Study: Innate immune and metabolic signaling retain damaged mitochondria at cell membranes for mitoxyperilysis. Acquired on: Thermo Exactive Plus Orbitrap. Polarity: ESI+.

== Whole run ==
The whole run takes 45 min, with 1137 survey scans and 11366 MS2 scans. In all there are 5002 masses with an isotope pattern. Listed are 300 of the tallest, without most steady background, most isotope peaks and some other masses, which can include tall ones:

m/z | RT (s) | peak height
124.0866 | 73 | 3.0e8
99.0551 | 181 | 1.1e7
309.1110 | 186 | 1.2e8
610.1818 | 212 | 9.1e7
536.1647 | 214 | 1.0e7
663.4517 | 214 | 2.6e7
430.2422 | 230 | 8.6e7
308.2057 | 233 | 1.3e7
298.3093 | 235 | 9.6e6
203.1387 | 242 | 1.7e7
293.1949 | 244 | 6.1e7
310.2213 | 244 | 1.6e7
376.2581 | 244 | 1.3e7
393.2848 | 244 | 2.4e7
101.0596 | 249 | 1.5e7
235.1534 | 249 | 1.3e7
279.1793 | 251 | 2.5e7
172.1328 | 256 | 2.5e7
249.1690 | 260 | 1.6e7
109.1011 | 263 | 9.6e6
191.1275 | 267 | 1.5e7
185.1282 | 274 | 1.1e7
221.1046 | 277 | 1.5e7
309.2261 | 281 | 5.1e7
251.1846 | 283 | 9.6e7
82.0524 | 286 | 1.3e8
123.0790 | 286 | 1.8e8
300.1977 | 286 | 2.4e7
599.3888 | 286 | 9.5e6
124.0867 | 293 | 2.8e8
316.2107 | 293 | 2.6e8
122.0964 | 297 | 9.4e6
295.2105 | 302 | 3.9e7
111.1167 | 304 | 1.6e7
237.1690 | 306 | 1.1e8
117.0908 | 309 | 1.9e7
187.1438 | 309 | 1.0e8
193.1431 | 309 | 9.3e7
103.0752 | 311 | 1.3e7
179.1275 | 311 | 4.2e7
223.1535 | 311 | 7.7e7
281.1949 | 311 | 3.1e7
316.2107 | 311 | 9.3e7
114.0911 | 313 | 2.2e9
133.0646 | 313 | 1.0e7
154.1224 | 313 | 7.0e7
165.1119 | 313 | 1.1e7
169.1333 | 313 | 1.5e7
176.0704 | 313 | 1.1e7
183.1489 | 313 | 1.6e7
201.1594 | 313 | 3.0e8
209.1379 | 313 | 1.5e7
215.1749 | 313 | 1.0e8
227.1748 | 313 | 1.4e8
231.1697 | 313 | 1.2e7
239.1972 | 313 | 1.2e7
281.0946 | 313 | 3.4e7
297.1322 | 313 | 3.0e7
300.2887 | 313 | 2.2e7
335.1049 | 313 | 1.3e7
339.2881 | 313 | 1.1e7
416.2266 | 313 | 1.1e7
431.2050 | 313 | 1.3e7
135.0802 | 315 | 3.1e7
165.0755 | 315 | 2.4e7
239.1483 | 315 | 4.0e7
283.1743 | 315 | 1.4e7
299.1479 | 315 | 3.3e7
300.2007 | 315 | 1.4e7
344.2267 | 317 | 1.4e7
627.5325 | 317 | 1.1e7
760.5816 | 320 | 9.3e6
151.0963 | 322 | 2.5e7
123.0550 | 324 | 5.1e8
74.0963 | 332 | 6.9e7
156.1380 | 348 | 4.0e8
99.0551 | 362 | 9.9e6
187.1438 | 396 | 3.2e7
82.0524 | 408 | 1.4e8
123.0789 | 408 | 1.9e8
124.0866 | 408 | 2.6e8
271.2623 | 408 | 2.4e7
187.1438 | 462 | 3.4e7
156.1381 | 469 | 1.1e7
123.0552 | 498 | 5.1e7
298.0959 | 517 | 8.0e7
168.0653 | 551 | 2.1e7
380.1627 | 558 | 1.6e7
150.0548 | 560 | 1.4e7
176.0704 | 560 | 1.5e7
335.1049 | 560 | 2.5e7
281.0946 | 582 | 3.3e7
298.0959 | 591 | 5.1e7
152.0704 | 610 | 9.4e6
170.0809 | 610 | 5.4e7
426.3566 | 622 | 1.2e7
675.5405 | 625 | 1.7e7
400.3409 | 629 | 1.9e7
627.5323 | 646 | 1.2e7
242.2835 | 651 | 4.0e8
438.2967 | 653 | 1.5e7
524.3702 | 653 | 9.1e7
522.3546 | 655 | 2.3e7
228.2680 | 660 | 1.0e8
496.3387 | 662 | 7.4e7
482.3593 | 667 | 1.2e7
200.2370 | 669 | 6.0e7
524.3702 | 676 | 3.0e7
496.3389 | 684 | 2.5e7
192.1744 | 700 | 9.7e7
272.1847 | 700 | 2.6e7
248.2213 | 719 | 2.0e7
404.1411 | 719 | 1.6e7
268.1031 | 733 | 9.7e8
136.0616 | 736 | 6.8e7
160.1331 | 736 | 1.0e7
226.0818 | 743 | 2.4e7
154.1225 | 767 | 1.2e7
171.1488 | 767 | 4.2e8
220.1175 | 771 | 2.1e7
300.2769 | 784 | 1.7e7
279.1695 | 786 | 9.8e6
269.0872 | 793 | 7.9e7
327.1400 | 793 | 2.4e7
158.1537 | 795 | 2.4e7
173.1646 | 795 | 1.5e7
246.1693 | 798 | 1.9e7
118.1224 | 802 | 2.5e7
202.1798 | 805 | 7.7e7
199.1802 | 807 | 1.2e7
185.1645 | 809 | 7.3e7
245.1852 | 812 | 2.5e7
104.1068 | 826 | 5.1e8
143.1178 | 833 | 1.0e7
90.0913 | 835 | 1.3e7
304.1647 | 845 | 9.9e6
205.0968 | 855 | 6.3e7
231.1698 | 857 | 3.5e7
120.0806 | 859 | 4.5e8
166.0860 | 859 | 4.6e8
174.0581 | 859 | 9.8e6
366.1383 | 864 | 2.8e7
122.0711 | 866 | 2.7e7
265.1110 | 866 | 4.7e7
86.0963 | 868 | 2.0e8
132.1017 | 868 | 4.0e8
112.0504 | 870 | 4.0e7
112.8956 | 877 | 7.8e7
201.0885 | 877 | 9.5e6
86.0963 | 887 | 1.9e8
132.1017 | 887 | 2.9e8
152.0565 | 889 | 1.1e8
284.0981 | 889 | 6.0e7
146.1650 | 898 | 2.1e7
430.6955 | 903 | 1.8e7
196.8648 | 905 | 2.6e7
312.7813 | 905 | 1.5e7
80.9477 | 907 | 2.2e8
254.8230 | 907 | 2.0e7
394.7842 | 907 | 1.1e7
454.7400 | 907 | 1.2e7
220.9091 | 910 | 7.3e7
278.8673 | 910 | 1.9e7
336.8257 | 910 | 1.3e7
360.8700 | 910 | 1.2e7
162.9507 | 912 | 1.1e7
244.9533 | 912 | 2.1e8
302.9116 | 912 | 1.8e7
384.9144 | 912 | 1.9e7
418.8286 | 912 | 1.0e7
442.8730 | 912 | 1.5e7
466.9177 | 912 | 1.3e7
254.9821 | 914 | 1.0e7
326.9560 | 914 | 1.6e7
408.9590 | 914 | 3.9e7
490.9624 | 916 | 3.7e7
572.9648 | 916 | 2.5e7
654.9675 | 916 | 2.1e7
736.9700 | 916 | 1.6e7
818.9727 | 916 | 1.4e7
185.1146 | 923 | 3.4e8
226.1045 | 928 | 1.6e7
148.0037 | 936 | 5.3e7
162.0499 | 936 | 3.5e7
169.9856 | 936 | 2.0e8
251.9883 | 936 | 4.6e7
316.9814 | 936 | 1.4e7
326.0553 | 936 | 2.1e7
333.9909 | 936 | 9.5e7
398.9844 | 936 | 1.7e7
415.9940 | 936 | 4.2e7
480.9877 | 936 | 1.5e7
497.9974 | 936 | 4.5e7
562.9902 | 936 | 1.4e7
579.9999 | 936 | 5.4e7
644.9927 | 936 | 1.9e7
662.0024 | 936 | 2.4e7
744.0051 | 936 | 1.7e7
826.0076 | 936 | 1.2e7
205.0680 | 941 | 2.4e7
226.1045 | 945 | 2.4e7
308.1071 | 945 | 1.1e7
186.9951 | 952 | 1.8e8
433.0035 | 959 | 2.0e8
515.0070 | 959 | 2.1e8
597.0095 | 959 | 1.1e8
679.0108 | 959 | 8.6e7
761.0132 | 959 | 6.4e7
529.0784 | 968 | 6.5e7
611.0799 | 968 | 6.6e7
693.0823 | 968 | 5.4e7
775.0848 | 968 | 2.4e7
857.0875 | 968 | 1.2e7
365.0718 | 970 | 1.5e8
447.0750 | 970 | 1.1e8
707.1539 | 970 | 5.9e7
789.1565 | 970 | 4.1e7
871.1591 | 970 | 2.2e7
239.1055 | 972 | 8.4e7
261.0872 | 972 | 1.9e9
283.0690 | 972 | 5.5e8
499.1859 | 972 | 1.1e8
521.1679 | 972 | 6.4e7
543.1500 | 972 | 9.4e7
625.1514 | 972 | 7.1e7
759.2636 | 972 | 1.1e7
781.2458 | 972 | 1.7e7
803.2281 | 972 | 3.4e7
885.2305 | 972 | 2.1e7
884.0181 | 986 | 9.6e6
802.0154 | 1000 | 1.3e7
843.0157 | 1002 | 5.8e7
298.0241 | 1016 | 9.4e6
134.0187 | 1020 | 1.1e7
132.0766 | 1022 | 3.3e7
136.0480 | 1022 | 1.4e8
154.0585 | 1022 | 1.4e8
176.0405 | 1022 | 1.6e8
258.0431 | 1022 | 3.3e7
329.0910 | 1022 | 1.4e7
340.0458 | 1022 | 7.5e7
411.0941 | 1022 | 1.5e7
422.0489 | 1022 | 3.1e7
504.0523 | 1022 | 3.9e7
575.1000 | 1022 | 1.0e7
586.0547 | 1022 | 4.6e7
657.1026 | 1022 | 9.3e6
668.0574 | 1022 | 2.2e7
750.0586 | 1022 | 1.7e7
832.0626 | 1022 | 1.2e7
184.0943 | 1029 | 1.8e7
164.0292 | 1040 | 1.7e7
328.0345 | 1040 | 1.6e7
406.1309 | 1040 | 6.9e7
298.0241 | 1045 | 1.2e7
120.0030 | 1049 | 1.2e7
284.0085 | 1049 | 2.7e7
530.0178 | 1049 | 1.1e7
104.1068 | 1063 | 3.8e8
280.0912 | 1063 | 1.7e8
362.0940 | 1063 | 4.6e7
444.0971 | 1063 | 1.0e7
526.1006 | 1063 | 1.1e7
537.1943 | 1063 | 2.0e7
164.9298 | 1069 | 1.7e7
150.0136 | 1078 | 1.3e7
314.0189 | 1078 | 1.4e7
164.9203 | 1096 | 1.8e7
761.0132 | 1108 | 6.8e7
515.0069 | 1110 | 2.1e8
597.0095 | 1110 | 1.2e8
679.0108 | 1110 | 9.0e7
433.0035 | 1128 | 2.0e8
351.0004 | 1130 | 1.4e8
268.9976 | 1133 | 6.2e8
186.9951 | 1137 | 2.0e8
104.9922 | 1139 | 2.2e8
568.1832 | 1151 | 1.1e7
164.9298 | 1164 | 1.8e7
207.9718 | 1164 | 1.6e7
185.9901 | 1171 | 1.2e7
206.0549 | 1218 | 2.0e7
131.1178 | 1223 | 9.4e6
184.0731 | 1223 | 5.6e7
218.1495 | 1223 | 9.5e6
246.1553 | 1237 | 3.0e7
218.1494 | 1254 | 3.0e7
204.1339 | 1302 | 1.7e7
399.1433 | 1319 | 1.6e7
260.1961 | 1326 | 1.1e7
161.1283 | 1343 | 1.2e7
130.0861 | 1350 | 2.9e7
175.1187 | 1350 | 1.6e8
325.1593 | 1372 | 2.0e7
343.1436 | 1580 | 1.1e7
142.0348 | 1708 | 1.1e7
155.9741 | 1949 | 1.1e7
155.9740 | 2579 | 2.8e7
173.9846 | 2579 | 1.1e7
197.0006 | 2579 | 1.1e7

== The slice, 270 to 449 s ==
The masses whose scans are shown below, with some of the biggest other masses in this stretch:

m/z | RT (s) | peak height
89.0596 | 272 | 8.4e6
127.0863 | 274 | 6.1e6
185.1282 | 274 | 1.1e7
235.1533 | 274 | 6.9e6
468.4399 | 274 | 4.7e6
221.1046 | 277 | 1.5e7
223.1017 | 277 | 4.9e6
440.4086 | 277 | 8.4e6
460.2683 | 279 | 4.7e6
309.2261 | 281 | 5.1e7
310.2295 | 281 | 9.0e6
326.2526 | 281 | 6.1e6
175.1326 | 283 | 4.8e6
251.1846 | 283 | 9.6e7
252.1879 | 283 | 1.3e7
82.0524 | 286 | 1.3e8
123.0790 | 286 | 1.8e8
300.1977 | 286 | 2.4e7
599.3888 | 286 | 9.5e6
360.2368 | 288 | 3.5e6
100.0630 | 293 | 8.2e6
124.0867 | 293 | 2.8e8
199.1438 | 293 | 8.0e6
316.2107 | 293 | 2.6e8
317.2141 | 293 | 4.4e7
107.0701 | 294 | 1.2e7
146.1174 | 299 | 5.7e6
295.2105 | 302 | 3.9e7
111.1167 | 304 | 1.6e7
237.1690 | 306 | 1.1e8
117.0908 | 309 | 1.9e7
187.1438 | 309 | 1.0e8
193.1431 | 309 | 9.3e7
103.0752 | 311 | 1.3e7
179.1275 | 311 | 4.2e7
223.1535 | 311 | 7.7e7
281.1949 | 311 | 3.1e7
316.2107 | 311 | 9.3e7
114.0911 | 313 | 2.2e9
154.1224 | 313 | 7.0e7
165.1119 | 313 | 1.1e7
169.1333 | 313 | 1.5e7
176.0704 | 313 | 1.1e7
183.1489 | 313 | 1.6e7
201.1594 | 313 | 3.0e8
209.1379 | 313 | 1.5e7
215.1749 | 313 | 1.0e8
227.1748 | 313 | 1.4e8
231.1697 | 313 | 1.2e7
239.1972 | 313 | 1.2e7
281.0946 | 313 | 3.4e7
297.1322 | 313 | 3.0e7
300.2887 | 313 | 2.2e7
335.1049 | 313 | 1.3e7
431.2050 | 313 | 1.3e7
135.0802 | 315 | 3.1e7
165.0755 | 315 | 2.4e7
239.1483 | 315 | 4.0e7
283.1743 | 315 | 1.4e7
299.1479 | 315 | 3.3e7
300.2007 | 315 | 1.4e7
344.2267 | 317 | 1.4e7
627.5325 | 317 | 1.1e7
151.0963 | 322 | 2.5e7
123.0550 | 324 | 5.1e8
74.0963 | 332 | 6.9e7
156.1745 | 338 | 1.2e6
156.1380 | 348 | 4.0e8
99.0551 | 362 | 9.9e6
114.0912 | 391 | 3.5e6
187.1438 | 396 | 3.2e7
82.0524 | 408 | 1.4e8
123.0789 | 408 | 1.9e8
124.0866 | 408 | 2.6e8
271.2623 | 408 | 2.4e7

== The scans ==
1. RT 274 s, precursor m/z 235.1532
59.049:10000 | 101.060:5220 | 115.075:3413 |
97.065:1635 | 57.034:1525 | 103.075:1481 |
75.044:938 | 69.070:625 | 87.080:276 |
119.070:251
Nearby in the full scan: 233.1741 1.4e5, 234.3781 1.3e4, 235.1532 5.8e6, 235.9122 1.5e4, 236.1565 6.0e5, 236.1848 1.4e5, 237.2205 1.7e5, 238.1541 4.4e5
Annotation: Likely formula C11H22O5 ([M+H]+, ion C11H23O5+).
Annotated peaks: 115.075: C6H11O2+ (C5H12O3 lost); 103.075: C5H11O2+ (C6H12O3 lost); 101.060: C5H9O2+ (C6H14O3 lost); 97.065: C6H9O+; 75.044: C3H7O2+ (C8H16O3 lost); 69.070: C5H9+ (C6H14O5 lost); 59.049: C3H7O+ (C8H16O4 lost); 57.034: C3H5O+ (C8H18O4 lost)

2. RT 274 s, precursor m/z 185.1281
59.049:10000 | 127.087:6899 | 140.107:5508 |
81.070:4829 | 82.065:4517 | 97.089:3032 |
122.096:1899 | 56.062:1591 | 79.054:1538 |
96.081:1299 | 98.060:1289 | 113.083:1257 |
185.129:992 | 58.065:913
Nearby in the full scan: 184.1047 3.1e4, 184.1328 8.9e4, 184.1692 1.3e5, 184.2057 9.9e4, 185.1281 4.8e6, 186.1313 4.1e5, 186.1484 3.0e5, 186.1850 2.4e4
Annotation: Likely formula C9H16N2O2 ([M+H]+, ion C9H17N2O2+).
Annotated peaks: 185.129: precursor; 140.107: C8H14NO+ (CH3NO lost); 127.087: C6H11N2O+ (C3H6O lost); 122.096: C8H12N+ (CH5NO2 lost); 98.060: C5H8NO+ (C4H9NO lost); 96.081: C6H10N+ (C3H7NO2 lost); 82.065: C5H8N+ (C4H9NO2 lost); 81.070: C6H9+ (C3H8N2O2 lost); 79.054: C6H7+ (C3H10N2O2 lost); 59.049: C3H7O+ (C6H10N2O lost); 58.065: C3H8N+ (C6H9NO2 lost)

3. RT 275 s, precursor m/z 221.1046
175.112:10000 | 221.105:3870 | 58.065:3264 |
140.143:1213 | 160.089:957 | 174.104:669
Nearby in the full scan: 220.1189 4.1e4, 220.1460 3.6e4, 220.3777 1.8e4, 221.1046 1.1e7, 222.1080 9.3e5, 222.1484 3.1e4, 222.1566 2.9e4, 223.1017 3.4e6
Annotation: Fragments with one fitting formula: 140.143 C9H18N+, 58.065 C3H8N+. Ranked ion formulas (unconfirmed): C9H18ClN2O2+ 0.26. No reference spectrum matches.

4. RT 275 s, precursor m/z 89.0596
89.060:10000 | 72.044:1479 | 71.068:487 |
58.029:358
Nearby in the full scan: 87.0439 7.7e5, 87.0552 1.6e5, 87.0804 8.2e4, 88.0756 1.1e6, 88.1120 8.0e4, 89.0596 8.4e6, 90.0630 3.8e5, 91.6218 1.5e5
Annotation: Ion formula probably C4H9O2+. Another ion of the same compound would help confirm this.

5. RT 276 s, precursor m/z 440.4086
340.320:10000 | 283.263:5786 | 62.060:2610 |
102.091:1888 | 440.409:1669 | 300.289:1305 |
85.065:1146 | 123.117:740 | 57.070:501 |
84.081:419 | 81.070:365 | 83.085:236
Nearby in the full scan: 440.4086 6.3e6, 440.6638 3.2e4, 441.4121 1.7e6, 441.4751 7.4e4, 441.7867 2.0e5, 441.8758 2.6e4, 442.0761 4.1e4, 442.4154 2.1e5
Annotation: Likely formula C27H53NO3 ([M+H]+, ion C27H54NO3+). Likely class: Fatty Acyls.
Candidates for C27H53NO3 [M+H]+, with the chance of each: CCCCCCCCCCCCCCCC(=O)OCCN1C(C)(C)CC(O)CC1(C)C (in silico) (0.20); not listed (0.80)
Annotated peaks: 440.409: precursor; 340.320: C21H42NO2+ (C6H12O lost); 300.289: C18H38NO2+ (C9H16O lost); 283.263: C18H35O2+ (C9H19NO lost); 123.117: C9H15+; 102.091: C5H12NO+; 85.065: C5H9O+; 84.081: C5H10N+; 62.060: C2H8NO+; 57.070: C4H9+

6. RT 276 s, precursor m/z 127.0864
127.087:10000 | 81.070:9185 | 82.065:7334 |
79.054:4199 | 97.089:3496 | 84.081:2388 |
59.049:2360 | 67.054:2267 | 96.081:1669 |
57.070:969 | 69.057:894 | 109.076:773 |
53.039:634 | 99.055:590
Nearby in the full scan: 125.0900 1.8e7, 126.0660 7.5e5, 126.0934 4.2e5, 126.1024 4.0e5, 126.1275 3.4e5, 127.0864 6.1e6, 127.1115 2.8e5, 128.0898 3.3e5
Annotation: Composition C6H11N2O+; not identified further.

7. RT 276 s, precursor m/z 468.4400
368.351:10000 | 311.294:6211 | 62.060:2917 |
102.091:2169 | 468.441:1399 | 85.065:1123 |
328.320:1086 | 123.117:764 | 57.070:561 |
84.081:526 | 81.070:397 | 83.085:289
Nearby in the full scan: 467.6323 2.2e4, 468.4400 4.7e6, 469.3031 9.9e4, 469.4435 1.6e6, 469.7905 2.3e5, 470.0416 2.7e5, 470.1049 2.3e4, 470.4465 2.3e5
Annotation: [M+H]+ of C29H57NO3; probably CCCCCCCCCCCCCCCCCC(=O)OCCN1C(C)(C)CC(O)CC1(C)C or a near isomer.
Annotated peaks: 468.441: precursor; 368.351: C23H46NO2+ (C6H12O lost); 328.320: C20H42NO2+ (C9H16O lost); 311.294: C20H39O2+ (C9H19NO lost); 123.117: C9H15+; 102.091: C5H12NO+; 85.065: C5H9O+; 84.081: C5H10N+; 62.060: C2H8NO+; 57.070: C4H9+

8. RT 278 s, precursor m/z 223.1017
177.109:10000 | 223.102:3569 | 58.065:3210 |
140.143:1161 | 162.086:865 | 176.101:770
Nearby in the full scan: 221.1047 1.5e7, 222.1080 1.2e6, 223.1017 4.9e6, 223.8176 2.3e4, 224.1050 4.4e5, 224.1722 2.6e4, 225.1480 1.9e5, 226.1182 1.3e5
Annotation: Fragments with one fitting formula: 58.065 C3H8N+. No formula scored well. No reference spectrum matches.

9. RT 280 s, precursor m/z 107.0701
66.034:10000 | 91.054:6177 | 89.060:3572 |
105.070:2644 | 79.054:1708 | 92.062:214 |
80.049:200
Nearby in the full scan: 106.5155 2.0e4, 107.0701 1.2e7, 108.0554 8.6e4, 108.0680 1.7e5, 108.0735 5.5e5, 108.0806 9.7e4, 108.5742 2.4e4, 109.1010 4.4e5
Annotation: Composition C4H11O3+; not identified further. Much of the strong signal is not assigned to this ion.

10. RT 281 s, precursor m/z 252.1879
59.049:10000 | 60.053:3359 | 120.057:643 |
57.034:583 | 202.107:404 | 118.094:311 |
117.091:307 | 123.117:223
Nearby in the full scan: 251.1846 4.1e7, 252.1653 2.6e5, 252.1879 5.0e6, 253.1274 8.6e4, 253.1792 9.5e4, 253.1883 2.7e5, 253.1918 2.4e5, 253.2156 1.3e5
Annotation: Tentatively Tetrapropylene glycol, CC(O)COC(C)COC(C)COC(C)CO (C12H26O5, [M+H]+). Likely class: Organooxygen compounds. What was isolated is the M+1 isotope of that ion.

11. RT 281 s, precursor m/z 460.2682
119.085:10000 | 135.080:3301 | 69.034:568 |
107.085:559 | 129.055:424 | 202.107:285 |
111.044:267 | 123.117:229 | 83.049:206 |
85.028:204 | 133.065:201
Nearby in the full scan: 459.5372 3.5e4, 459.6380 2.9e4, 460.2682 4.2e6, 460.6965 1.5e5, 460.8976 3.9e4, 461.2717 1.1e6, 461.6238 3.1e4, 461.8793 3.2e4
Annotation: Level 4: C26H38NO6+.
Annotated peaks: 135.080: C9H11O+; 129.055: C6H9O3+; 119.085: C9H11+; 107.085: C8H11+; 69.034: C4H5O+

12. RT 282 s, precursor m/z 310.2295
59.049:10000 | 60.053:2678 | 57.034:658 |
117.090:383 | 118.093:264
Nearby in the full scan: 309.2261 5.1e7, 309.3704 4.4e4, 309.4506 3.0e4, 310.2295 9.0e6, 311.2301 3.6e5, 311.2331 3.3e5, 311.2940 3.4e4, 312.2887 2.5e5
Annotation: Likely formula C15H32O6 ([M+H]+, ion C15H33O6+). What was isolated is the M+1 isotope of that ion.

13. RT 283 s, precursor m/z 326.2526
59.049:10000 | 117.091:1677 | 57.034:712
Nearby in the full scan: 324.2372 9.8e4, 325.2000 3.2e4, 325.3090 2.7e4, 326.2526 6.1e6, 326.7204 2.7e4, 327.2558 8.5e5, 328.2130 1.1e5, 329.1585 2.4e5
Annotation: Tentatively PPG (5), CC(O)COC(C)COC(C)COC(C)COC(C)CO (C15H32O6, [M+NH4]+).
Candidates for C15H32O6 [M+NH4]+, with the chance of each: PPG (5), CC(O)COC(C)COC(C)COC(C)COC(C)CO (0.70); OCCCOCCCOCCCOCCCOCCCO (0.09); CC(O)COCC(C)OC(C)COCC(C)OC(C)CO (0.03); not listed (0.18)
Annotated peaks: 117.091: C6H13O2+; 59.049: C3H7O+; 57.034: C3H5O+

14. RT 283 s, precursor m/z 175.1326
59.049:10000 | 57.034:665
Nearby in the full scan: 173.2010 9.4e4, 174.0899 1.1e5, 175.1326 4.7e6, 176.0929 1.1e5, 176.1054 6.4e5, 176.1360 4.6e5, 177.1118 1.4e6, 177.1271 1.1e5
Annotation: Likely formula C9H18O3 ([M+H]+, ion C9H19O3+).
Annotated peaks: 59.049: C3H7O+ (C6H12O2 lost); 57.034: C3H5O+ (C6H14O2 lost)

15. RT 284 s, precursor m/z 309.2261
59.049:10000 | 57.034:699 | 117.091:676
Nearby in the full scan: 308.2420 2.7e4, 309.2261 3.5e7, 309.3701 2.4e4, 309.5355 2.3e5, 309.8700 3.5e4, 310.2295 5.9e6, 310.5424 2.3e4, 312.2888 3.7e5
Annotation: Elutes with scan 13, and together they fit one molecule, C15H32O6, as [M+NH4]+ there and [M+H]+ here. That would make the ion C15H33O6+.
Candidates for C15H32O6 [M+H]+, with the chance of each: PPG (5), CC(O)COC(C)COC(C)COC(C)COC(C)CO (0.28); CC(O)COCC(C)OC(C)COCC(C)OC(C)CO (0.08); CC(O)COC(C)COCC(C)OCC(C)OCC(C)O (0.04); OCCCOCCCOCCCOCCCOCCCO (0.03); not listed (0.57)
Annotated peaks: 117.091: C6H13O2+ (C9H20O4 lost); 59.049: C3H7O+; 57.034: C3H5O+

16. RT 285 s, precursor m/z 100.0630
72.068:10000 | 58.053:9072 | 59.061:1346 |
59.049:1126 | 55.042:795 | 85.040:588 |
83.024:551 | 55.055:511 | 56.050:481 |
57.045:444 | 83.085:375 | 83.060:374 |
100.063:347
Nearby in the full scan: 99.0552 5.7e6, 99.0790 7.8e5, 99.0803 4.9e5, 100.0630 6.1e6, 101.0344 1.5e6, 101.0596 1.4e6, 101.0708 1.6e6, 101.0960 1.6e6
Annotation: Losses from the precursor: CO to 72.068, C2H2O to 58.053. Fragments with one fitting formula: 85.040 C3H5N2O+, 59.061 C2H7N2+, 59.049 C3H7O+, 55.055 C4H7+. No formula scored well. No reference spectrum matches.

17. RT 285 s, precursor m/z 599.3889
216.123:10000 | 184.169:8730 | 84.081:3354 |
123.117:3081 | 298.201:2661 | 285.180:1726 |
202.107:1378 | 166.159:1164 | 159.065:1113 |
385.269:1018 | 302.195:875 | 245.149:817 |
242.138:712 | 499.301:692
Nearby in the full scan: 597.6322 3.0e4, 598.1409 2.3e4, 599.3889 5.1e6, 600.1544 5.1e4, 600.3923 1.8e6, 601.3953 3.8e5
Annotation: Ion formula probably C31H55N2O9+.
Annotated peaks: 499.301: C25H43N2O8+ (C6H12O lost); 385.269: C20H37N2O5+; 302.195: C15H28NO5+; 298.201: C16H28NO4+; 285.180: C14H25N2O4+; 245.149: C11H21N2O4+; 242.138: C12H20NO4+; 216.123: C10H18NO4+; 202.107: C9H16NO4+; 184.169: C11H22NO+; 166.159: C11H20N+; 159.065: C7H11O4+; 123.117: C9H15+; 84.081: C5H10N+

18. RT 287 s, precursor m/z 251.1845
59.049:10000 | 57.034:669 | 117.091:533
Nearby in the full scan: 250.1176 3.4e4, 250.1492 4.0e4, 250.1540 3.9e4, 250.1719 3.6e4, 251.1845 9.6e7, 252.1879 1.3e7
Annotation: Tentatively Tetrapropylene glycol, CC(O)COC(C)COC(C)COC(C)CO (C12H26O5, [M+H]+).
Candidates for C12H26O5 [M+H]+, with the chance of each: Tetrapropylene glycol, CC(O)COC(C)COC(C)COC(C)CO (0.53); CC(O)COCC(C)OC(C)COCC(C)O (0.07); 1-[2-[2-(2-hydroxypropoxy)propoxy]propoxy]propan-2-ol, CC(O)COCC(C)OCC(C)OCC(C)O (0.06); 3-[3-[3-(3-hydroxypropoxy)propoxy]propoxy]propan-1-ol, OCCCOCCCOCCCOCCCO (0.04); not listed (0.30)
Annotated peaks: 117.091: C6H13O2+ (C6H14O3 lost); 59.049: C3H7O+ (C9H20O4 lost); 57.034: C3H5O+

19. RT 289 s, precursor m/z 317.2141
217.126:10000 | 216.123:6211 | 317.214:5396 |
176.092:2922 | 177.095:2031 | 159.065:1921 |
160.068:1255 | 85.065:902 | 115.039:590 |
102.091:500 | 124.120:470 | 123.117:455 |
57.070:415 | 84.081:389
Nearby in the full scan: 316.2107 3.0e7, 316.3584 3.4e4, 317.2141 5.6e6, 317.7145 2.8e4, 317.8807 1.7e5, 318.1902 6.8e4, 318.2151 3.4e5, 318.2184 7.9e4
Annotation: Composition C16H30NO5+; not identified further. What was isolated is the M+1 isotope of that ion.

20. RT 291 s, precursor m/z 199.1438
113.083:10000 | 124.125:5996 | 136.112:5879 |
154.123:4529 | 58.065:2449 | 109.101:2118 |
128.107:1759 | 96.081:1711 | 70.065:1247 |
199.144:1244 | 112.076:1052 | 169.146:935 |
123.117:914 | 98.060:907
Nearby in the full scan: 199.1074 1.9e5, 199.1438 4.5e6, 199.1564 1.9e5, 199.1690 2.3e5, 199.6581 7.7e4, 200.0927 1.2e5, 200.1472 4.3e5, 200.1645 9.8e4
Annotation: Composition C10H19N2O2+; not identified further.
Annotated peaks: 199.144: precursor; 154.123: C9H16NO+ (CH3NO lost); 136.112: C9H14N+ (CH5NO2 lost); 128.107: C7H14NO+ (C3H5NO lost); 123.117: C9H15+ (CH4N2O2 lost); 112.076: C6H10NO+ (C4H9NO lost); 109.101: C8H13+ (C2H6N2O2 lost); 98.060: C5H8NO+ (C5H11NO lost); 96.081: C6H10N+ (C4H9NO2 lost); 70.065: C4H8N+ (C6H11NO2 lost); 58.065: C3H8N+ (C7H11NO2 lost)

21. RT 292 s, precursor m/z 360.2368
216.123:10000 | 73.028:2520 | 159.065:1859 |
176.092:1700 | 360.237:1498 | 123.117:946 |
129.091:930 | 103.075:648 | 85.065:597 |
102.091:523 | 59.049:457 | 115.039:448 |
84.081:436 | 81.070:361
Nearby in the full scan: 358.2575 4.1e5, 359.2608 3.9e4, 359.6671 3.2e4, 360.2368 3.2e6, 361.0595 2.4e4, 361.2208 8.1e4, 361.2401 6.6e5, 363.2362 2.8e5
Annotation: Ion formula probably C18H34NO6+.
Annotated peaks: 360.237: precursor; 216.123: C10H18NO4+ (C8H16O2 lost); 176.092: C7H14NO4+ (C11H20O2 lost); 159.065: C7H11O4+; 129.091: C7H13O2+; 123.117: C9H15+; 115.039: C5H7O3+; 103.075: C5H11O2+; 102.091: C5H12NO+; 85.065: C5H9O+; 84.081: C5H10N+; 73.028: C3H5O2+; 59.049: C3H7O+

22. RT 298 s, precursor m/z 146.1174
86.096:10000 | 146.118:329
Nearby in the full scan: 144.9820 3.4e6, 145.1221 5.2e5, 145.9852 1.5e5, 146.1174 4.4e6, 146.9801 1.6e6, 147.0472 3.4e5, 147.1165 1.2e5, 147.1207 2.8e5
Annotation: Composition C7H16NO2+; not identified further.
Annotated peaks: 146.118: precursor; 86.096: C5H12N+ (C2H4O2 lost)

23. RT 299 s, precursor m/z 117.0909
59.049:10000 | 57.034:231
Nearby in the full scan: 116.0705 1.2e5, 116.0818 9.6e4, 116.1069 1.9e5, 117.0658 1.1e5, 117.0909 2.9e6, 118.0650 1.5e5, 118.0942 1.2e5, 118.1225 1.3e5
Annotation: Composition C6H13O2+; not identified further. May be an in-source fragment.
Annotated peaks: 59.049: C3H7O+ (C3H6O lost)

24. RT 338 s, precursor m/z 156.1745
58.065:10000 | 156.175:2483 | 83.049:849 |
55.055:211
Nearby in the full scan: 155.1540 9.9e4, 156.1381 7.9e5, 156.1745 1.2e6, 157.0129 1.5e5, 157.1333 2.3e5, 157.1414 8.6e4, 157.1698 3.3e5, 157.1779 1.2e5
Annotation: Composition C10H22N+; not identified further.
Annotated peaks: 156.175: precursor; 58.065: C3H8N+ (C7H14 lost)

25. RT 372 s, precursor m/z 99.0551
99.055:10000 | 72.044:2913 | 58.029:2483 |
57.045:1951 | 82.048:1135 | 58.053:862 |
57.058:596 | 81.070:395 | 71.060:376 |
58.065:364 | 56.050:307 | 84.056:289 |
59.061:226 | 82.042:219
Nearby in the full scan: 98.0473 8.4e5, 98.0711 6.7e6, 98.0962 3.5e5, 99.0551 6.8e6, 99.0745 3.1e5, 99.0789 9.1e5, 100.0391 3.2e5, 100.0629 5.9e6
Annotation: Composition C4H7N2O+; not identified further.
Annotated peaks: 99.055: precursor; 72.044: C3H6NO+ (HCN lost); 71.060: C3H7N2+ (CO lost); 58.029: C2H4NO+ (C2H3N lost); 57.045: C2H5N2+ (C2H2O lost); 56.050: C3H6N+ (HNCO lost)

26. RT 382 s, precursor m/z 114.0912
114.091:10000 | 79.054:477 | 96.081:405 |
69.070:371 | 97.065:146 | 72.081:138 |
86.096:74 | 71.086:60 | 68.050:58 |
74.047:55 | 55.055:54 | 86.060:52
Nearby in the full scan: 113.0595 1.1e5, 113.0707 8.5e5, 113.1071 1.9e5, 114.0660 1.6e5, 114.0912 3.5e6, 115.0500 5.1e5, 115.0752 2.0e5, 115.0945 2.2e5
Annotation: Composition C6H12NO+; not identified further.
Annotated peaks: 114.091: precursor; 97.065: C6H9O+ (NH3 lost); 96.081: C6H10N+ (H2O lost); 86.096: C5H12N+ (CO lost); 86.060: C4H8NO+ (C2H4 lost); 79.054: C6H7+ (H2O + NH3 lost); 72.081: C4H10N+ (C2H2O lost); 71.086: C5H11+ (HNCO lost); 69.070: C5H9+ (CH3NO lost); 68.050: C4H6N+ (C2H6O lost); 55.055: C4H7+ (C2H5NO lost)

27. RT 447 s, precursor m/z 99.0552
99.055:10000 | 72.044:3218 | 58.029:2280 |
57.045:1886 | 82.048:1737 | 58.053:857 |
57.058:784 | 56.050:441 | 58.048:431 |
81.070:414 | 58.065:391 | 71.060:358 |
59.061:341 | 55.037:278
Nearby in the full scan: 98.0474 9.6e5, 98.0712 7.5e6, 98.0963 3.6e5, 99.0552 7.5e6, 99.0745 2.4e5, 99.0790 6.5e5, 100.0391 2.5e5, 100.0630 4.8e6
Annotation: Composition C4H7N2O+; not identified further.
Annotated peaks: 99.055: precursor; 72.044: C3H6NO+ (HCN lost); 71.060: C3H7N2+ (CO lost); 58.029: C2H4NO+ (C2H3N lost); 57.045: C2H5N2+ (C2H2O lost); 56.050: C3H6N+ (HNCO lost)

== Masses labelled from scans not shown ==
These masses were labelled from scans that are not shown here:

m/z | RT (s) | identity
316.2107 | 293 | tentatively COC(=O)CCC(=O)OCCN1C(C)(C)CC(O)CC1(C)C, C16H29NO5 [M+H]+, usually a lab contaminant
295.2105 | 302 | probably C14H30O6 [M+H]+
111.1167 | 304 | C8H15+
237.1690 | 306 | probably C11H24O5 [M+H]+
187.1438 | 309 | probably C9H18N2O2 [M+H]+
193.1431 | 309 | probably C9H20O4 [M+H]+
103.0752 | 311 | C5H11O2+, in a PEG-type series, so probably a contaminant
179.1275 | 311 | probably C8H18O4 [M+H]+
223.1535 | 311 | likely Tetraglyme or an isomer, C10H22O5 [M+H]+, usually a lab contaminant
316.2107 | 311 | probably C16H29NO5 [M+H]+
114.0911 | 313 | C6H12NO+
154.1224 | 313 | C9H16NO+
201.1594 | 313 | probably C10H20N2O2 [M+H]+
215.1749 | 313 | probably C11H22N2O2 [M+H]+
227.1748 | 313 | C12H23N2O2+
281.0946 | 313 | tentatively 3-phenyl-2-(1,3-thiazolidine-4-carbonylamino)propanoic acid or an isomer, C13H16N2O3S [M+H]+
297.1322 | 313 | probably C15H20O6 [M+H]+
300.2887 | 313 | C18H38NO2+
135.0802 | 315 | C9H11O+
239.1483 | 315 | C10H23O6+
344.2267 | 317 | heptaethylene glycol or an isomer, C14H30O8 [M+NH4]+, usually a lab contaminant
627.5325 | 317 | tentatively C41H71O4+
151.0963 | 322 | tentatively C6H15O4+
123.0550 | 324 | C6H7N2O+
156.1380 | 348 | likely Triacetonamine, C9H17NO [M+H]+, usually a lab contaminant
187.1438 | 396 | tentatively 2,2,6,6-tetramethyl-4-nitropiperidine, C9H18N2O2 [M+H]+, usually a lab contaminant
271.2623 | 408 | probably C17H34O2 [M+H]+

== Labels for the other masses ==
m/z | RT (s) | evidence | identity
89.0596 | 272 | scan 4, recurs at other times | tentatively C4H9O2+ (perhaps background, or a peak's tail)
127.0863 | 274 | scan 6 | probably C6H11N2O+
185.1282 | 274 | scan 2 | probably C9H16N2O2 [M+H]+
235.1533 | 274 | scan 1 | probably C11H22O5 [M+H]+, in a PEG-type series, so probably a contaminant
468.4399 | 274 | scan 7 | likely CCCCCCCCCCCCCCCCCC(=O)OCCN1C(C)(C)CC(O)CC1(C)C or an isomer, C29H57NO3 [M+H]+, usually a lab contaminant
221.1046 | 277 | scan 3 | unknown
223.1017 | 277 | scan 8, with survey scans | probably an isotope peak of 221.1046
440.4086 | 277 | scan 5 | probably C27H53NO3 [M+H]+
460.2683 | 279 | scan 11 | C26H38NO6+
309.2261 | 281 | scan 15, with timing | probably [M+H]+ of the molecule that gives 326.2526 (tentatively PPG (5)), usually a lab contaminant
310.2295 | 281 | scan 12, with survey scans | probably an isotope peak of 309.2261
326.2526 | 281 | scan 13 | tentatively PPG (5), C15H32O6 [M+NH4]+, usually a lab contaminant
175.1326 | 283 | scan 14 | probably C9H18O3 [M+H]+
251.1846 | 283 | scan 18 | tentatively Tetrapropylene glycol, C12H26O5 [M+H]+, usually a lab contaminant
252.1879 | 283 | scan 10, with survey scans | probably an isotope peak of 251.1846
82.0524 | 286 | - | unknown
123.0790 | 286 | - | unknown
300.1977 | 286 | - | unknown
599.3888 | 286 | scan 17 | tentatively C31H55N2O9+
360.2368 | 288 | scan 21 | tentatively C18H34NO6+
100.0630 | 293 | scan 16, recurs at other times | unknown (perhaps background, or a peak's tail)
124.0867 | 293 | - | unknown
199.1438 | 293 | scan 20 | C10H19N2O2+
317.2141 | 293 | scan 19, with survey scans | probably an isotope peak of 316.2107
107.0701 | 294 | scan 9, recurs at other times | probably C4H11O3+ (the spectrum may be mixed) (perhaps background, or a peak's tail)
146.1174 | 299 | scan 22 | C7H16NO2+
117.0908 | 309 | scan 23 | C6H13O2+, in a PEG-type series, so probably a contaminant
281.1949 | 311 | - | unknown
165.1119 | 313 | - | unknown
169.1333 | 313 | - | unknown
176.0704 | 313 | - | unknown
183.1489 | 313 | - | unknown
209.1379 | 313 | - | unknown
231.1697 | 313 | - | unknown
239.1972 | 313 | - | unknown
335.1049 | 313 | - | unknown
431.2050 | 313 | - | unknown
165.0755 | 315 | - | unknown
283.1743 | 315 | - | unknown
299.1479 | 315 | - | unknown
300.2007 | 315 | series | likely a PEG-type polymer or detergent, one of a series with steps of C2H4O
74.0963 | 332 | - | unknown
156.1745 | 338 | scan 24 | C10H22N+
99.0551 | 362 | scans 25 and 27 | C4H7N2O+
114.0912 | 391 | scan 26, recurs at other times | C6H12NO+ (perhaps background, or a peak's tail)
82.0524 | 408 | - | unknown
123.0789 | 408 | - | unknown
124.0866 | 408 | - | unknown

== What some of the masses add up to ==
- At 281 s, 2 masses probably come from one molecule, tentatively PPG (5) (C15H32O6), usually a lab contaminant: 326.2526 [M+NH4]+ and 309.2261 [M+H]+.